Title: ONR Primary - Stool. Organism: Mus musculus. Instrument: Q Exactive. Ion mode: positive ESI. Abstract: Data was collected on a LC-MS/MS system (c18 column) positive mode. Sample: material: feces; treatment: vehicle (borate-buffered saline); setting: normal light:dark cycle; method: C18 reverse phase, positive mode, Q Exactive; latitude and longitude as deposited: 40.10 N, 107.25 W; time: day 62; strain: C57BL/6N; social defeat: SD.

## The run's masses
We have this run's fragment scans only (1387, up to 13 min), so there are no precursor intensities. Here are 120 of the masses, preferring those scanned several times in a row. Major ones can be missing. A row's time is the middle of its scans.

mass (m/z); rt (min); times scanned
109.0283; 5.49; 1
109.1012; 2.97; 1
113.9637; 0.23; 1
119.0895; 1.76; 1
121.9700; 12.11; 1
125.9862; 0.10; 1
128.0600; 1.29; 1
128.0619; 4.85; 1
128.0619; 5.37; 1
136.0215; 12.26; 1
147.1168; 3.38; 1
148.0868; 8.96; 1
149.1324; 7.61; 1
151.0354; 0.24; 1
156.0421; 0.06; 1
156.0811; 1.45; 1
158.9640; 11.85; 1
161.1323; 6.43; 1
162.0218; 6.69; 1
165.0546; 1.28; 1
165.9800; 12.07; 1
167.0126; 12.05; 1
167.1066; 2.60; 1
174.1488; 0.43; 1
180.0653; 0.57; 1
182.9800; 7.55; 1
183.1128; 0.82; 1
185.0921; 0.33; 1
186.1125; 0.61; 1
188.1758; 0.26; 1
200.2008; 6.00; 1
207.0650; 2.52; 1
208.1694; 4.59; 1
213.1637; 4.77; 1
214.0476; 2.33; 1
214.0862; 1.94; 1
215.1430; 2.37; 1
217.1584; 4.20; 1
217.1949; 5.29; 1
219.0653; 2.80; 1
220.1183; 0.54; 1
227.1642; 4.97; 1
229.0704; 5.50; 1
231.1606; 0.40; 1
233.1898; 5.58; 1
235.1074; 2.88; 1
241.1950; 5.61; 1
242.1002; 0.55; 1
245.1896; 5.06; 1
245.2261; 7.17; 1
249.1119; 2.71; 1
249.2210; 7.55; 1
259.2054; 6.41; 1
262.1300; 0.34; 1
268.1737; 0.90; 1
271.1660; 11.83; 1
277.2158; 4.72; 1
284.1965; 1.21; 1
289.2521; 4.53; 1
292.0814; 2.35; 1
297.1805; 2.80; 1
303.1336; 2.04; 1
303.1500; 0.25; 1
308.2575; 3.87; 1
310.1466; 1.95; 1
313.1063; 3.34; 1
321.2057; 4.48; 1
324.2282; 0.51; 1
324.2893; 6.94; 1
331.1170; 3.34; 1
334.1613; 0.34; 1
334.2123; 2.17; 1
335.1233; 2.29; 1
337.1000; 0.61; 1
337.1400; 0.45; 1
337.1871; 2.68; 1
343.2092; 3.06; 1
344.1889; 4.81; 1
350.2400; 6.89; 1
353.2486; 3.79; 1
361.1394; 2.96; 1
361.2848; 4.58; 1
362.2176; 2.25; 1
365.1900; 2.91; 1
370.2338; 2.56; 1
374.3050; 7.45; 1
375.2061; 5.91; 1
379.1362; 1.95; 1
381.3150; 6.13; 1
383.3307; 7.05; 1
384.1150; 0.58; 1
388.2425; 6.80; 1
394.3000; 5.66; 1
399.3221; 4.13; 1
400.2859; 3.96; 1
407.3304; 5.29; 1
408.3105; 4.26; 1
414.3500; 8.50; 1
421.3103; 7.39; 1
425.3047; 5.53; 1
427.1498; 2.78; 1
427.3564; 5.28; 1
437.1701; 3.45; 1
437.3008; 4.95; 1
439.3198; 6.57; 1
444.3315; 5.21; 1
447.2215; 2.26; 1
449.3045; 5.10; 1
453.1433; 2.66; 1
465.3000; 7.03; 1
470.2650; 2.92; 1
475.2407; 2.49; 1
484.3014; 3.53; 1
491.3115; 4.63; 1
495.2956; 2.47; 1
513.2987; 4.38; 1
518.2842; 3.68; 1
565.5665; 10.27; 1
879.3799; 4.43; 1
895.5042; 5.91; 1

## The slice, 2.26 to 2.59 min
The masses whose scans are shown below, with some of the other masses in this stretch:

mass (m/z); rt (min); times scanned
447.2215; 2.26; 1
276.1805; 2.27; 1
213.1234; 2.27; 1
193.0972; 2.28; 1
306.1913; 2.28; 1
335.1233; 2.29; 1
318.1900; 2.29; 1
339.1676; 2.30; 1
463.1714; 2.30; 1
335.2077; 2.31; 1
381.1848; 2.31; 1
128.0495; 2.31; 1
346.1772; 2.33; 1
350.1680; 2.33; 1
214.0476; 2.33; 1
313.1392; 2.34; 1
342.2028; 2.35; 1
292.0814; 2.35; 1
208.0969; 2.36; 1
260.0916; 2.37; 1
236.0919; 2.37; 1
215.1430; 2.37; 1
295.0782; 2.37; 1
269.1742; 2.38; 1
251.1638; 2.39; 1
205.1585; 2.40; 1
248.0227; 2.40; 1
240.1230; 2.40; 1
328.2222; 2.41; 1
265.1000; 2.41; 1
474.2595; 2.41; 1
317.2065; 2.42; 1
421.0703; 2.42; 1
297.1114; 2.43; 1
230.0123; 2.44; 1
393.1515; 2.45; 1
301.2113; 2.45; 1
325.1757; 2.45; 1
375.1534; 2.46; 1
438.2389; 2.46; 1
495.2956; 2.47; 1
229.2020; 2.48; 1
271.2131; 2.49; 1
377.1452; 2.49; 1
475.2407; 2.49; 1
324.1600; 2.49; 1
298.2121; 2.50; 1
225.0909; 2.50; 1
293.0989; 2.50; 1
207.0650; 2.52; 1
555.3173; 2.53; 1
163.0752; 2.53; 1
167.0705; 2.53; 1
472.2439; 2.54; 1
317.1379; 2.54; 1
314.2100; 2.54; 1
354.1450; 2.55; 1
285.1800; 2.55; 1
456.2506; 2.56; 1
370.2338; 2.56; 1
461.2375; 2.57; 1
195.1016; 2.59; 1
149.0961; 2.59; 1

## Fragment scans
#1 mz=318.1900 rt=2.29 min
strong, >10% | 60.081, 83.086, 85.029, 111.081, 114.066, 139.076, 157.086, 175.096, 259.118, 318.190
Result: Tentatively the lipid CAR 8:1;O2 (C15H27NO6, [M+H]+).
Fragment ions:
  318.190 precursor
  259.118 C12H19O6+
  175.096 C8H15O4+
  157.086 C8H13O3+
  139.076 C8H11O2+
  111.081 C7H11O+
  85.029 C4H5O2+
  83.086 C6H11+
  60.081 C3H10N+

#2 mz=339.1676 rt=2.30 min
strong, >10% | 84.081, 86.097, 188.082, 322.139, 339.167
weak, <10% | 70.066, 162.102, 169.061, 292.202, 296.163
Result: Composition C18H24N2NaO3+; not identified further. Another ion of the same compound would help confirm this.

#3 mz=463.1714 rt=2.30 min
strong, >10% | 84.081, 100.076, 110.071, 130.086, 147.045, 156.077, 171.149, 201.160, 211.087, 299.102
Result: Tentative formulas, best first: C23H23N6O5+ 0.16. Low-mass fragments fit 171.149 C9H19N2O+, 156.077 C6H10N3O2+, 130.086 C6H12NO2+, 110.071 C5H8N3+, 100.076 C5H10NO+, 84.081 C5H10N+. Commonly read as 110.071 (histidine immonium), though other structures fit.

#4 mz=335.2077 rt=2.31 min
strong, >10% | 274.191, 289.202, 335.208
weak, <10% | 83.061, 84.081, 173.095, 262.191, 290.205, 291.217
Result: Tentative formulas, best first: C17H27N4O3+ 0.88. The first would be C17H26N4O3 as [M+H]+. Under C17H27N4O3+: assigned product ions: 291.217 C16H27N4O+, 289.202 C16H25N4O+, 274.191 C16H24N3O+, 262.191 C15H24N3O+, 83.061 C4H7N2+. Neutral losses: CH2O2 to 289.202.

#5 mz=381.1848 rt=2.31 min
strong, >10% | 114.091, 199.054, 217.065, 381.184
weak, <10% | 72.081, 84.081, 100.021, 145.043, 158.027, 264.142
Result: Tentative formulas, best first: C19H29N2O4S+ 0.09. Low-mass fragments fit 114.091 C6H12NO+, 84.081 C5H10N+, 72.081 C4H10N+. Commonly read as 84.081 (lysine or pipecolate immonium), though other structures fit.

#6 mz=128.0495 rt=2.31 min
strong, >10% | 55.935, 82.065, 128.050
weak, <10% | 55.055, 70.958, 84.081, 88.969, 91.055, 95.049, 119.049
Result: Composition C9H6N+; not identified further. Another ion of the same compound would help confirm this.

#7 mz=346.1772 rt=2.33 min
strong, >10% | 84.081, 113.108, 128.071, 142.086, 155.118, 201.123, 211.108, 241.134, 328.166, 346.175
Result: Ion formula probably C18H24N3O4+.
Fragment ions:
  346.175 precursor
  328.166 C18H22N3O3+
  241.134 C15H17N2O+
  211.108 C10H15N2O3+
  201.123 C9H17N2O3+
  155.118 C8H15N2O+
  142.086 C7H12NO2+
  128.071 C6H10NO2+
  113.108 C6H13N2+
  84.081 C5H10N+
Ranked candidates for C18H23N3O4 [M+H]+:
  CC(=O)NC(CCCCNCC(=O)c1c[nH]c2ccccc12)C(=O)O (in silico) 0.16
  something else 0.84

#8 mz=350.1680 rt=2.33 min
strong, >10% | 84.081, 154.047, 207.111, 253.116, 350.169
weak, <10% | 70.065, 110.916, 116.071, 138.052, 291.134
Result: C15H25N3NaO5+; most likely C15H25N3O5 as [M+Na]+. No structure assigned. Likely class: Carboxylic acids and derivatives.
Fragment ions:
  350.169 precursor
  291.134 C15H19N2O4+
  253.116 C10H18N2NaO4+
  207.111 C9H16N2NaO2+
  154.047 C5H9NNaO3+
  138.052 C5H9NNaO2+
  116.071 C5H10NO2+
  84.081 C5H10N+
  70.065 C4H8N+
Ranked candidates for C15H25N3O5 [M+Na]+:
  CC(C)C(NC(=O)C1CC(O)CN1)C(=O)N1CCCC1C(=O)O (in silico) 0.07
  CC(=O)NC(C)C(=O)NC(C(=O)N1CCCC1C(=O)O)C(C)C (in silico) 0.05
  something else 0.88

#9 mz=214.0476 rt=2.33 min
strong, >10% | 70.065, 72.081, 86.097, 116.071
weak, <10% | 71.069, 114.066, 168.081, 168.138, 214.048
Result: Tentative formulas, best first: C5H13NO6P+ 0.44; C6H13ClNO5+ 0.11. Neutral losses: H3PO4 to 116.071. Low-mass fragments fit 116.071 C5H10NO2+, 72.081 C4H10N+, 70.065 C4H8N+. Commonly read as 70.065 (proline immonium), though other structures fit.

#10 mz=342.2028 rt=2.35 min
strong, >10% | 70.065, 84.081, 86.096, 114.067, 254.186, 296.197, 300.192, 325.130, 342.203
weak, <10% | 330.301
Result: Ion formula probably C16H28N3O5+. This spectrum alone may not be enough to confirm it.
Fragment ions:
  342.203 precursor
  300.192 C14H26N3O4+
  296.197 C15H26N3O3+
  254.186 C13H24N3O2+
  114.067 C4H8N3O+
  86.096 C5H12N+
  84.081 C5H10N+
  70.065 C4H8N+

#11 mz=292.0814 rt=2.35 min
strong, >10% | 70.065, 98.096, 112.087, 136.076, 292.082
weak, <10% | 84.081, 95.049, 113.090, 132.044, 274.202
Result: Low-mass fragments fit 136.076 C8H10NO+, 112.087 C5H10N3+, 84.081 C5H10N+, 70.065 C4H8N+. Commonly read as 136.076 (tyrosine immonium), 70.065 (proline immonium), though other structures fit.

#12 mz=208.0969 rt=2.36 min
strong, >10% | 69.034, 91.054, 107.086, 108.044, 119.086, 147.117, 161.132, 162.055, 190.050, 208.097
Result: Composition C11H14NO3+; not identified further. A better scan would help confirm this.
Fragment ions:
  208.097 precursor
  162.055 C9H8NO2+
  119.086 C9H11+
  108.044 C6H6NO+
  107.086 C8H11+
  91.054 C7H7+
  69.034 C4H5O+

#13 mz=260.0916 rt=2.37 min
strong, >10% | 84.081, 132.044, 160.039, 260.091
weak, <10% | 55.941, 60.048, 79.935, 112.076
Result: Composition C14H14NO4+; not identified further.
Fragment ions:
  260.091 precursor
  160.039 C9H6NO2+
  132.044 C8H6NO+
  112.076 C6H10NO+

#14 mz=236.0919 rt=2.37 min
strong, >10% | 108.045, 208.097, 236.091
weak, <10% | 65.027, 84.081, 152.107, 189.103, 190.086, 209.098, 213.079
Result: Composition C12H14NO4+; not identified further.
Fragment ions:
  236.091 precursor
  208.097 C11H14NO3+
  190.086 C11H12NO2+
  152.107 C9H14NO+
  108.045 C6H6NO+
  84.081 C5H10N+

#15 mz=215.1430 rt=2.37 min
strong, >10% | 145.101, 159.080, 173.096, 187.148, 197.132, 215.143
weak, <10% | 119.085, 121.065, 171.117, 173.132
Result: Precursor ion composition C15H19O+; no structure assigned.
Fragment ions:
  215.143 precursor
  197.132 C15H17+
  187.148 C14H19+
  173.132 C13H17+
  173.096 C12H13O+
  171.117 C13H15+
  159.080 C11H11O+
  145.101 C11H13+
  121.065 C8H9O+
  119.085 C9H11+

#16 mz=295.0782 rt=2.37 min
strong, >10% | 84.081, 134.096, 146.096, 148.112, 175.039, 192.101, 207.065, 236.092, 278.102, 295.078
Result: Ion formula probably C10H19N2O4S2+. A better scan would help confirm this.

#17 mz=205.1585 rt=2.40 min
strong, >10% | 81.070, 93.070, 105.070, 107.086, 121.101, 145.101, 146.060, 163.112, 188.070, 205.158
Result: Neutral losses: C3H6 to 163.112. Low-mass fragments fit 163.112 C11H15O+, 145.101 C11H13+, 121.101 C9H13+, 107.086 C8H11+, 105.070 C8H9+, 93.070 C7H9+, 81.070 C6H9+.

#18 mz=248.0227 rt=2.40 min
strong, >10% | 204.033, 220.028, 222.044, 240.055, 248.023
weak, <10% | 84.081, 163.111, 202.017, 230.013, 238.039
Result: Likely calcium adduct ion: CaC10H10NO4+.

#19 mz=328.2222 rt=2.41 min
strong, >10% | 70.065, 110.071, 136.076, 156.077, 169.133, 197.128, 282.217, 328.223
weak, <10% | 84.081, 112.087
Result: Composition C16H30N3O4+; not identified further.
Fragment ions:
  328.223 precursor
  282.217 C15H28N3O2+
  197.128 C10H17N2O2+
  169.133 C9H17N2O+
  156.077 C6H10N3O2+
  136.076 C8H10NO+
  112.087 C5H10N3+
  110.071 C5H8N3+
  84.081 C5H10N+
  70.065 C4H8N+

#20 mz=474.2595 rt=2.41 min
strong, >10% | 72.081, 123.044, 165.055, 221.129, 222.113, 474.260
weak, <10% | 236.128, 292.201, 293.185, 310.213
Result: [M+H]+ of C25H35N3O6, probably Di-dihydrocaffeoyl spermidine, O=C(CCc1ccc(O)c(O)c1)NCCCCNCCCNC(=O)CCc1ccc(O)c(O)c1. Likely class: Phenols.
Fragment ions:
  474.260 precursor
  310.213 C16H28N3O3+
  293.185 C16H25N2O3+
  292.201 C16H26N3O2+
  236.128 C13H18NO3+
  222.113 C12H16NO3+
  221.129 C12H17N2O2+
  165.055 C9H9O3+
  123.044 C7H7O2+
  72.081 C4H10N+
Ranked candidates for C25H35N3O6 [M+H]+:
  Di-dihydrocaffeoyl spermidine, O=C(CCc1ccc(O)c(O)c1)NCCCCNCCCNC(=O)CCc1ccc(O)c(O)c1 0.79
  NCCCCN(CCCNC(=O)CCc1ccc(O)c(O)c1)C(=O)CCc1ccc(O)c(O)c1 0.06
  NCCCNCCCCN(C(=O)CCc1ccc(O)c(O)c1)C(=O)CCc1ccc(O)c(O)c1 0.03
  NCCCN(CCCCNC(=O)CCc1ccc(O)c(O)c1)C(=O)CCc1ccc(O)c(O)c1 0.03
  something else 0.09

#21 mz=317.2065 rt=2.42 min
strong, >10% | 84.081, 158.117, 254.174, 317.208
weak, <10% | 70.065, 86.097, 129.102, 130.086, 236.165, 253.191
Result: Ion formula probably C15H29N2O5+.
Fragment ions:
  317.208 precursor
  254.174 C14H24NO3+
  158.117 C8H16NO2+
  130.086 C6H12NO2+
  84.081 C5H10N+

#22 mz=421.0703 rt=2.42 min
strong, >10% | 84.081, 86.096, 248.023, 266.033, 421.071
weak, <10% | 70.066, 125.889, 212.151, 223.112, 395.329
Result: Low-mass fragments fit 86.096 C5H12N+, 84.081 C5H10N+, 70.066 C4H8N+.

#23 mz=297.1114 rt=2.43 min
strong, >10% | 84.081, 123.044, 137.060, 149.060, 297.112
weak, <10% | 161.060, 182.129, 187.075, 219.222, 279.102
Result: Low-mass fragments fit 137.060 C8H9O2+, 123.044 C7H7O2+, 84.081 C5H10N+. Commonly read as 84.081 (lysine or pipecolate immonium), though other structures fit.

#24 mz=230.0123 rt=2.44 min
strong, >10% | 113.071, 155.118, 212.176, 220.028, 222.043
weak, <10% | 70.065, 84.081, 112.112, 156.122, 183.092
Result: Unknown.

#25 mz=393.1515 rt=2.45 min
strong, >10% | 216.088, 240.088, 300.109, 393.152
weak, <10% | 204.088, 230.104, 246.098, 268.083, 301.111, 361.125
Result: Tentatively COC(=O)NC(C(=O)OC)C(O)Cc1c(C)nc2n(C)c3nc[nH]c3c(=O)n12 (C16H20N6O6, [M+H]+). Likely class: Carboxylic acids and derivatives.
Fragment ions:
  393.152 precursor
  361.125 C15H17N6O5+
  300.109 C14H14N5O3+
  268.083 C13H10N5O2+
  240.088 C12H10N5O+
  230.104 C11H12N5O+
  216.088 C10H10N5O+
  204.088 C9H10N5O+
Ranked candidates for C16H20N6O6 [M+H]+:
  COC(=O)NC(C(=O)OC)C(O)Cc1c(C)nc2n(C)c3nc[nH]c3c(=O)n12 0.67
  COC(=O)NC(CC(O)c1c(C)nc2n(C)c3nc[nH]c3c(=O)n12)C(=O)OC (in silico) 0.03
  something else 0.30

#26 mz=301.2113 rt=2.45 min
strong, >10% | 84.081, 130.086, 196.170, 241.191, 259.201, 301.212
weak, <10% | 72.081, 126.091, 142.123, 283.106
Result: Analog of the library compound (CCCNCCCCC(NC(C)=O)C(=O)O); mass difference +70.0419, +C4H6O. Formula C15H28N2O4, [M+H]+. Treat the relationship as a lead only.
Fragment ions:
  301.212 precursor
  259.201 C13H27N2O3+
  241.191 C13H25N2O2+
  196.170 C12H22NO+
  130.086 C6H12NO2+
  126.091 C7H12NO+
  84.081 C5H10N+

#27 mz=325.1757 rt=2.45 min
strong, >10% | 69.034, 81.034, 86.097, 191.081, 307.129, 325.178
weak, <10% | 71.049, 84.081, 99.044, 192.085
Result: Ion formula probably C16H25N2O5+. A better scan would help confirm this.
Fragment ions:
  325.178 precursor
  191.081 C10H11N2O2+
  99.044 C5H7O2+
  86.097 C5H12N+
  84.081 C5H10N+
  81.034 C5H5O+
  71.049 C4H7O+
  69.034 C4H5O+

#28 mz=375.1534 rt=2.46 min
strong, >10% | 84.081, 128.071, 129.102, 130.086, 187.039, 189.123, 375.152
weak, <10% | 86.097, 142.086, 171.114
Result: Ion formula probably C17H24N2NaO6+. A better scan would help confirm this.
Fragment ions:
  375.152 precursor
  189.123 C8H17N2O3+
  187.039 C11H7O3+
  142.086 C7H12NO2+
  130.086 C6H12NO2+
  129.102 C6H13N2O+
  128.071 C6H10NO2+
  86.097 C5H12N+
  84.081 C5H10N+

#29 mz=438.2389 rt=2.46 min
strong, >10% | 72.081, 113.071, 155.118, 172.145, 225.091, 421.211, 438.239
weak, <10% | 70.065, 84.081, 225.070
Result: [M+H]+ of C25H31N3O4, probably Lunarine, O=C1CCC23C=CC(=O)NCCCCNCCCNC(=O)C=Cc4ccc(c2c4)OC3C1.
Fragment ions:
  438.239 precursor
  225.091 C15H13O2+
  172.145 C8H18N3O+
  155.118 C8H15N2O+
  113.071 C5H9N2O+
  84.081 C5H10N+
  72.081 C4H10N+
Ranked candidates for C25H31N3O4 [M+H]+:
  Lunarine, O=C1CCC23C=CC(=O)NCCCCNCCCNC(=O)C=Cc4ccc(c2c4)OC3C1 0.72
  O=C1CCC23C=CC(=O)NCCCNCCCCNC(=O)C=Cc4ccc(c2c4)OC3C1 0.04
  something else 0.24

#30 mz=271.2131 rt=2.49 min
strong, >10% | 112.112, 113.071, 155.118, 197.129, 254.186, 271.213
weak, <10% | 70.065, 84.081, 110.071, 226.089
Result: Formula C13H26N4O2 ([M+H]+), rings plus double bonds: 3. No structure assigned.
Fragment ions:
  271.213 precursor
  254.186 C13H24N3O2+
  197.129 C10H17N2O2+
  155.118 C8H15N2O+
  113.071 C5H9N2O+
  112.112 C7H14N+
  110.071 C5H8N3+
  84.081 C5H10N+
  70.065 C4H8N+

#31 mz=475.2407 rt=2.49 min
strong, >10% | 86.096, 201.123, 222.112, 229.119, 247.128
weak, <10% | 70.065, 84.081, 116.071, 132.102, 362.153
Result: Low-mass fragments fit 132.102 C6H14NO2+, 116.071 C5H10NO2+, 86.096 C5H12N+, 84.081 C5H10N+, 70.065 C4H8N+. Commonly read as 86.096 (leucine or isoleucine immonium), though other structures fit.

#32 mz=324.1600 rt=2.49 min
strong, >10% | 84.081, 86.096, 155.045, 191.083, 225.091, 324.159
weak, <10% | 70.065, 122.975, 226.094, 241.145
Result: Tentative formulas, best first: C20H22NO3+ 0.32. Low-mass fragments fit 86.096 C5H12N+, 84.081 C5H10N+, 70.065 C4H8N+. Commonly read as 86.096 (leucine or isoleucine immonium), 84.081 (lysine or pipecolate immonium), though other structures fit.

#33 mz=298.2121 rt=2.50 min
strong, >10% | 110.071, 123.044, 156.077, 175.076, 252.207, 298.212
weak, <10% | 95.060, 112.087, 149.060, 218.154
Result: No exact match. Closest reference: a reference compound, CCCCCC(CC)NC(Cc1cnc[nH]1)C(=O)O ([M+H]+ 268.2020), shifted by +30.0106 (+CH2O). Formula C15H27N3O3, [M+H]+. The formula is firmer than the structure.
Fragment ions:
  298.212 precursor
  252.207 C14H26N3O+
  156.077 C6H10N3O2+
  112.087 C5H10N3+
  110.071 C5H8N3+
  95.060 C5H7N2+

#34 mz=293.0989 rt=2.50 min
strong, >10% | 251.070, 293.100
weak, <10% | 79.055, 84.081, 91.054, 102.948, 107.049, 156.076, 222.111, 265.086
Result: Low-mass fragments fit 156.076 C6H10N3O2+, 107.049 C7H7O+, 91.054 C7H7+, 84.081 C5H10N+, 79.055 C6H7+. Commonly read as 91.054 (benzyl or tropylium), 84.081 (lysine or pipecolate immonium), though other structures fit.

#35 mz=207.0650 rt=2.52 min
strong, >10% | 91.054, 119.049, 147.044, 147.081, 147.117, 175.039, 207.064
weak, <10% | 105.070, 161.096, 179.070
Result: Composition C11H11O4+; not identified further. Likely class: Cinnamic acids and derivatives.
Fragment ions:
  207.064 precursor
  179.070 C10H11O3+
  175.039 C10H7O3+
  147.044 C9H7O2+
  119.049 C8H7O+
  105.070 C8H9+
  91.054 C7H7+

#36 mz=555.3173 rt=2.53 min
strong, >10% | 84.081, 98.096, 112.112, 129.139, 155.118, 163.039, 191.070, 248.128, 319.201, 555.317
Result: C30H43N4O6+; most likely C30H42N4O6 as [M+H]+. No structure assigned.
Fragment ions:
  555.317 precursor
  319.201 C18H27N2O3+
  248.128 C14H18NO3+
  191.070 C11H11O3+
  163.039 C9H7O3+
  155.118 C8H15N2O+
  129.139 C7H17N2+
  112.112 C7H14N+
  98.096 C6H12N+
  84.081 C5H10N+

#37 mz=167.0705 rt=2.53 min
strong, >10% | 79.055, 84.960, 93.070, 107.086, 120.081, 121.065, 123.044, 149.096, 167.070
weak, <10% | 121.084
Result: Neutral losses: CH2O2 to 121.065, C2H2O3 to 93.070. Low-mass fragments fit 123.044 C7H7O2+, 121.065 C8H9O+, 107.086 C8H11+, 93.070 C7H9+, 79.055 C6H7+.

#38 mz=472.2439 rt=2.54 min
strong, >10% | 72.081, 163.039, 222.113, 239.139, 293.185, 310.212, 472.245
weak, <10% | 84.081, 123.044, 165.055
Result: Tentatively O=C(C=Cc1ccc(O)c(O)c1)NCCCCNCCCNC(=O)CCc1ccc(O)c(O)c1 (C25H33N3O6, [M+H]+). Likely class: Phenols.
Fragment ions:
  472.245 precursor
  310.212 C16H28N3O3+
  293.185 C16H25N2O3+
  239.139 C12H19N2O3+
  222.113 C12H16NO3+
  165.055 C9H9O3+
  163.039 C9H7O3+
  123.044 C7H7O2+
  84.081 C5H10N+
  72.081 C4H10N+
Ranked candidates for C25H33N3O6 [M+H]+:
  O=C(C=Cc1ccc(O)c(O)c1)NCCCCNCCCNC(=O)CCc1ccc(O)c(O)c1 0.61
  NCCCCN(CCCNC(=O)CCc1ccc(O)c(O)c1)C(=O)C=Cc1ccc(O)c(O)c1 (in silico) 0.03
  something else 0.36

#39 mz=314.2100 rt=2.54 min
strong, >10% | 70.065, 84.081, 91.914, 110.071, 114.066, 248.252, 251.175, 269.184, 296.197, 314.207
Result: Low-mass fragments fit 114.066 C4H8N3O+, 110.071 C5H8N3+, 84.081 C5H10N+, 70.065 C4H8N+. Commonly read as 84.081 (lysine or pipecolate immonium), 70.065 (proline immonium), though other structures fit.

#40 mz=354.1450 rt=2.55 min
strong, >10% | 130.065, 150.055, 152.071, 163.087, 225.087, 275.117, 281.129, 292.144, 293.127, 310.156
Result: C19H20N3O4+; most likely C19H19N3O4 as [M+H]+. No structure assigned.
Fragment ions:
  292.144 C18H18N3O+
  281.129 C17H17N2O2+
  275.117 C18H15N2O+
  225.087 C10H13N2O4+
  163.087 C9H11N2O+
  152.071 C8H10NO2+
  150.055 C8H8NO2+
  130.065 C9H8N+
Ranked candidates for C19H19N3O4 [M+H]+:
  Cc1ncc(CO)c(C2NC(C(=O)O)Cc3c2[nH]c2ccccc32)c1O 0.46
  Cc1ncc(CO)c(C=NC(Cc2c[nH]c3ccccc23)C(=O)O)c1O 0.09
  O=C(O)C1=CC(=CC=NC(Cc2c[nH]c3ccccc23)C(=O)O)CCN1 0.03
  something else 0.42

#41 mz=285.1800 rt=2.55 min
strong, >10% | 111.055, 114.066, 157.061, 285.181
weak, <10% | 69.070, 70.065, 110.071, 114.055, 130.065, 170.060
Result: Low-mass fragments fit 157.061 C6H9N2O3+, 114.055 C5H8NO2+, 111.055 C5H7N2O+, 70.065 C4H8N+, 69.070 C5H9+.

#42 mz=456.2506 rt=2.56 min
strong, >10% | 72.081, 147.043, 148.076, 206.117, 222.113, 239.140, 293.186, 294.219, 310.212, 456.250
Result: C25H34N3O5+; most likely C25H33N3O5 as [M+H]+. No structure assigned.
Fragment ions:
  456.250 precursor
  310.212 C16H28N3O3+
  293.186 C16H25N2O3+
  239.140 C12H19N2O3+
  222.113 C12H16NO3+
  206.117 C12H16NO2+
  148.076 C9H10NO+
  147.043 C9H7O2+
  72.081 C4H10N+

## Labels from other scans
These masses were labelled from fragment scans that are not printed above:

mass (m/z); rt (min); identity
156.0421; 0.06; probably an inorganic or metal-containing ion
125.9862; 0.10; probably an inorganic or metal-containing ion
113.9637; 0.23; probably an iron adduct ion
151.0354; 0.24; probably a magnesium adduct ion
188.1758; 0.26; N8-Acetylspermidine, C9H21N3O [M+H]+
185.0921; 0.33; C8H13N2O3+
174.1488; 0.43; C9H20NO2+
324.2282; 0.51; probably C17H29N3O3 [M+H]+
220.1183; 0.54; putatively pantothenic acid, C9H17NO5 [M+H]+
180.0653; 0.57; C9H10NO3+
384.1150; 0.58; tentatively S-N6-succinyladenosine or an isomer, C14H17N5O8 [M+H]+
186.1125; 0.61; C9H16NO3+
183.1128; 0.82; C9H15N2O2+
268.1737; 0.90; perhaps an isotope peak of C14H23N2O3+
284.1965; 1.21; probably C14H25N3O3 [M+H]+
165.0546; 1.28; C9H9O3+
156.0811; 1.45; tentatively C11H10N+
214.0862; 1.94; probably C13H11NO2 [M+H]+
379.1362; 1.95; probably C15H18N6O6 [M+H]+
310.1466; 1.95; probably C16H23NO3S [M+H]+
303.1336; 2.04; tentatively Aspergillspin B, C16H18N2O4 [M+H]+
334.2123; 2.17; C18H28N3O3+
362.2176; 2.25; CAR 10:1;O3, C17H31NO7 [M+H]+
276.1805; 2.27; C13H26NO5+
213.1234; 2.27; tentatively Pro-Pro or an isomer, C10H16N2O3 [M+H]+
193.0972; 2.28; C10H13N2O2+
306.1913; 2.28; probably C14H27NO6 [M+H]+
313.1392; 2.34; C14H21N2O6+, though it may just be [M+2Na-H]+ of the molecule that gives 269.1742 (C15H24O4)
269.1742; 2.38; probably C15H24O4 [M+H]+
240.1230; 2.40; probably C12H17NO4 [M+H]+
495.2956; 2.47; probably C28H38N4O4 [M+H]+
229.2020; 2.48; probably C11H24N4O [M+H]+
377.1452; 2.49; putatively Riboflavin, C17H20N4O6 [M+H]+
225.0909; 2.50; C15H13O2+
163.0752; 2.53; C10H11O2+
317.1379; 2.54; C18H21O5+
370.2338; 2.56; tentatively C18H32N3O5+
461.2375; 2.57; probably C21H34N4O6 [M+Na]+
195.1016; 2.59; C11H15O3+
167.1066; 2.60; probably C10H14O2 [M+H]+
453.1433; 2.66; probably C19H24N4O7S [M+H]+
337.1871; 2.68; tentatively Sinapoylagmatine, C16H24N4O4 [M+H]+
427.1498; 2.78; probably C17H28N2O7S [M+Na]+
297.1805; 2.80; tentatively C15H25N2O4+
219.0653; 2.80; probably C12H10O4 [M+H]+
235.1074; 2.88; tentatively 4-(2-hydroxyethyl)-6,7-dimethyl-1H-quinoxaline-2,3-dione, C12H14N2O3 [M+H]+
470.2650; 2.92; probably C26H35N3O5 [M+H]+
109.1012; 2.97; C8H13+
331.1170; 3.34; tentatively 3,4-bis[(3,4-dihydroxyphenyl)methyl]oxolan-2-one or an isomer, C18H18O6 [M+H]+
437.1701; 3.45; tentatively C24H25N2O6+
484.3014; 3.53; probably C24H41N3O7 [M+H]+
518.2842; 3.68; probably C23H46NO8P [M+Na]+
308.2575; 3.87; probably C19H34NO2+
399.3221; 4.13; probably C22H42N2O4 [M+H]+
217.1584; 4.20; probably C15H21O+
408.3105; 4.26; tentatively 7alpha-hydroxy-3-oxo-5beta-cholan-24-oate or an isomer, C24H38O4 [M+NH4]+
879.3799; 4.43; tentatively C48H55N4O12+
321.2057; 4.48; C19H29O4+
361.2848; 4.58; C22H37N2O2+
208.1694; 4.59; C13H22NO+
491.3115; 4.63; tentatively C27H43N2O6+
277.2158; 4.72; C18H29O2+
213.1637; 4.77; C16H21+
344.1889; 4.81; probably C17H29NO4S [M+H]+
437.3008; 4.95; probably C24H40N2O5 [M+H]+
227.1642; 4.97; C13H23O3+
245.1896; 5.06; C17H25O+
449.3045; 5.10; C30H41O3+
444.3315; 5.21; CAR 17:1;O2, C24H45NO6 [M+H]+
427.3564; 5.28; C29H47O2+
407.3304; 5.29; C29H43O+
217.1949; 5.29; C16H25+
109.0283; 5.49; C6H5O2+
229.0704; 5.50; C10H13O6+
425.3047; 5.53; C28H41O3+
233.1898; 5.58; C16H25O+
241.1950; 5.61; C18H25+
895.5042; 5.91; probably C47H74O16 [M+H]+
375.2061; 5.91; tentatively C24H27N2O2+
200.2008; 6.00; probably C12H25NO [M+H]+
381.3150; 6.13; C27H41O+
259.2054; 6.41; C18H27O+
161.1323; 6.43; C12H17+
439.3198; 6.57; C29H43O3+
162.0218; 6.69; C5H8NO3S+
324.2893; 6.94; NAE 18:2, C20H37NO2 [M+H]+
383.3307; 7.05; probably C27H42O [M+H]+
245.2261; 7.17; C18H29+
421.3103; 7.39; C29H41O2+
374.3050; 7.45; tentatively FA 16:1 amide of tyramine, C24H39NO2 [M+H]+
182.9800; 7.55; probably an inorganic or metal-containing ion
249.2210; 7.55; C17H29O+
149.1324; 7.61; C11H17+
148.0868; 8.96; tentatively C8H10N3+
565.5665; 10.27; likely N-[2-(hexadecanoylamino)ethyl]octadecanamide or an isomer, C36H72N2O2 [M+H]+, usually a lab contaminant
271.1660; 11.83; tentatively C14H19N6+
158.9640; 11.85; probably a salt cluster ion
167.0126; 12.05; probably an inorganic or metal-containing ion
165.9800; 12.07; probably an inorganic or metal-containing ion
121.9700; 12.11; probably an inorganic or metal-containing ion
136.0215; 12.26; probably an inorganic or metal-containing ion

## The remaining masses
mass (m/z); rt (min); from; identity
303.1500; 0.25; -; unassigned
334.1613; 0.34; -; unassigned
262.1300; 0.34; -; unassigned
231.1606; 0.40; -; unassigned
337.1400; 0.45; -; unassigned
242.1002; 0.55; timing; probably [M+Na]+ of the molecule that gives 220.1183 (putatively pantothenic acid)
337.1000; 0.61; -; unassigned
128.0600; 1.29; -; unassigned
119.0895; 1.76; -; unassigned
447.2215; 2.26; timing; probably [2M+Na]+ of the molecule that gives 213.1234 (tentatively Pro-Pro or an isomer)
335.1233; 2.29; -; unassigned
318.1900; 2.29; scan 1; tentatively CAR 8:1;O2, C15H27NO6 [M+H]+
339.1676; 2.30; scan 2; probably C18H24N2NaO3+
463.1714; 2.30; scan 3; unassigned
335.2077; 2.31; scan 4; unassigned
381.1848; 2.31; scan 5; unassigned
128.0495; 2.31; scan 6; probably C9H6N+
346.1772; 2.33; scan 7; tentatively C18H24N3O4+
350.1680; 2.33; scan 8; probably C15H25N3O5 [M+Na]+
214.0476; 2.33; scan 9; unassigned
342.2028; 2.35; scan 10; tentatively C16H28N3O5+
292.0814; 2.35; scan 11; unassigned
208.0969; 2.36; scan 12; probably C11H14NO3+
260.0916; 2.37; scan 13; C14H14NO4+
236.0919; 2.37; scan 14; C12H14NO4+
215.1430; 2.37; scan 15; C15H19O+
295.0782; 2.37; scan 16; tentatively C10H19N2O4S2+
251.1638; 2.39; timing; probably [M+H-H2O]+ of the molecule that gives 269.1742 (C15H24O4)
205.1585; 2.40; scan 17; unassigned
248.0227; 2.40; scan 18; probably a calcium adduct ion
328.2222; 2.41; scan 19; C16H30N3O4+
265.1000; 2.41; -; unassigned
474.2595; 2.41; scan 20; likely Di-dihydrocaffeoyl spermidine, C25H35N3O6 [M+H]+
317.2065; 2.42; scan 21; tentatively C15H29N2O5+
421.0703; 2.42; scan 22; unassigned
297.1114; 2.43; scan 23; unassigned
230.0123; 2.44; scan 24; unassigned
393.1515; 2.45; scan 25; tentatively COC(=O)NC(C(=O)OC)C(O)Cc1c(C)nc2n(C)c3nc[nH]c3c(=O)n12, C16H20N6O6 [M+H]+
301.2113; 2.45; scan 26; probably C15H28N2O4 [M+H]+
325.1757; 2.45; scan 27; tentatively C16H25N2O5+
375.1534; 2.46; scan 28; tentatively C17H24N2NaO6+
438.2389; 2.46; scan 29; likely Lunarine, C25H31N3O4 [M+H]+
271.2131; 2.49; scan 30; probably C13H26N4O2 [M+H]+
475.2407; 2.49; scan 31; unassigned
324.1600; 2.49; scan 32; unassigned
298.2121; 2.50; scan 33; probably C15H27N3O3 [M+H]+
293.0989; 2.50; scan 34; unassigned
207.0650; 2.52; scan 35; C11H11O4+
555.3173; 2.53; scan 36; probably C30H42N4O6 [M+H]+
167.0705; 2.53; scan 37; unassigned
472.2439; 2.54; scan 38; tentatively O=C(C=Cc1ccc(O)c(O)c1)NCCCCNCCCNC(=O)CCc1ccc(O)c(O)c1, C25H33N3O6 [M+H]+
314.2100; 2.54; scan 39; unassigned
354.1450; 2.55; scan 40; probably C19H19N3O4 [M+H]+
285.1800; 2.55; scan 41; unassigned
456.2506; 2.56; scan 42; probably C25H33N3O5 [M+H]+
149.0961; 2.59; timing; probably [M+H-H2O]+ of the molecule that gives 167.1066 (C10H14O2)
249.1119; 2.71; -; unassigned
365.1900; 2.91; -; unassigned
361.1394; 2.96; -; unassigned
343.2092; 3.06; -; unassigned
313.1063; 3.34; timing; probably [M+H-H2O]+ of the molecule that gives 331.1170 (C18H18O6)
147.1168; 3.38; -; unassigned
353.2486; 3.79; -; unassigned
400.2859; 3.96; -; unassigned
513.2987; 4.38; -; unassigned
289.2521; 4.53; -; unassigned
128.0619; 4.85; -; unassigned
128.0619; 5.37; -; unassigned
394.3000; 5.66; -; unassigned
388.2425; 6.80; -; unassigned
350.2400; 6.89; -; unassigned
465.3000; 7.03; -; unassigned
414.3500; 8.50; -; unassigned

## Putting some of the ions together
- At 0.54 min, 2 masses probably come from one molecule, putatively pantothenic acid (C9H17NO5): 220.1183 [M+H]+ and 242.1002 [M+Na]+.
- At 2.27 min, 2 masses probably come from one molecule, tentatively Pro-Pro or an isomer (C10H16N2O3): 213.1234 [M+H]+ and 447.2215 [2M+Na]+.
- At 2.38 min, 2 masses probably come from one molecule, C15H24O4: 269.1742 [M+H]+ and 251.1638 [M+H-H2O]+.
- At 2.60 min, 2 masses probably come from one molecule, C10H14O2: 167.1066 [M+H]+ and 149.0961 [M+H-H2O]+.
- At 3.34 min, 2 masses probably come from one molecule, tentatively 3,4-bis[(3,4-dihydroxyphenyl)methyl]oxolan-2-one or an isomer (C18H18O6): 331.1170 [M+H]+ and 313.1063 [M+H-H2O]+.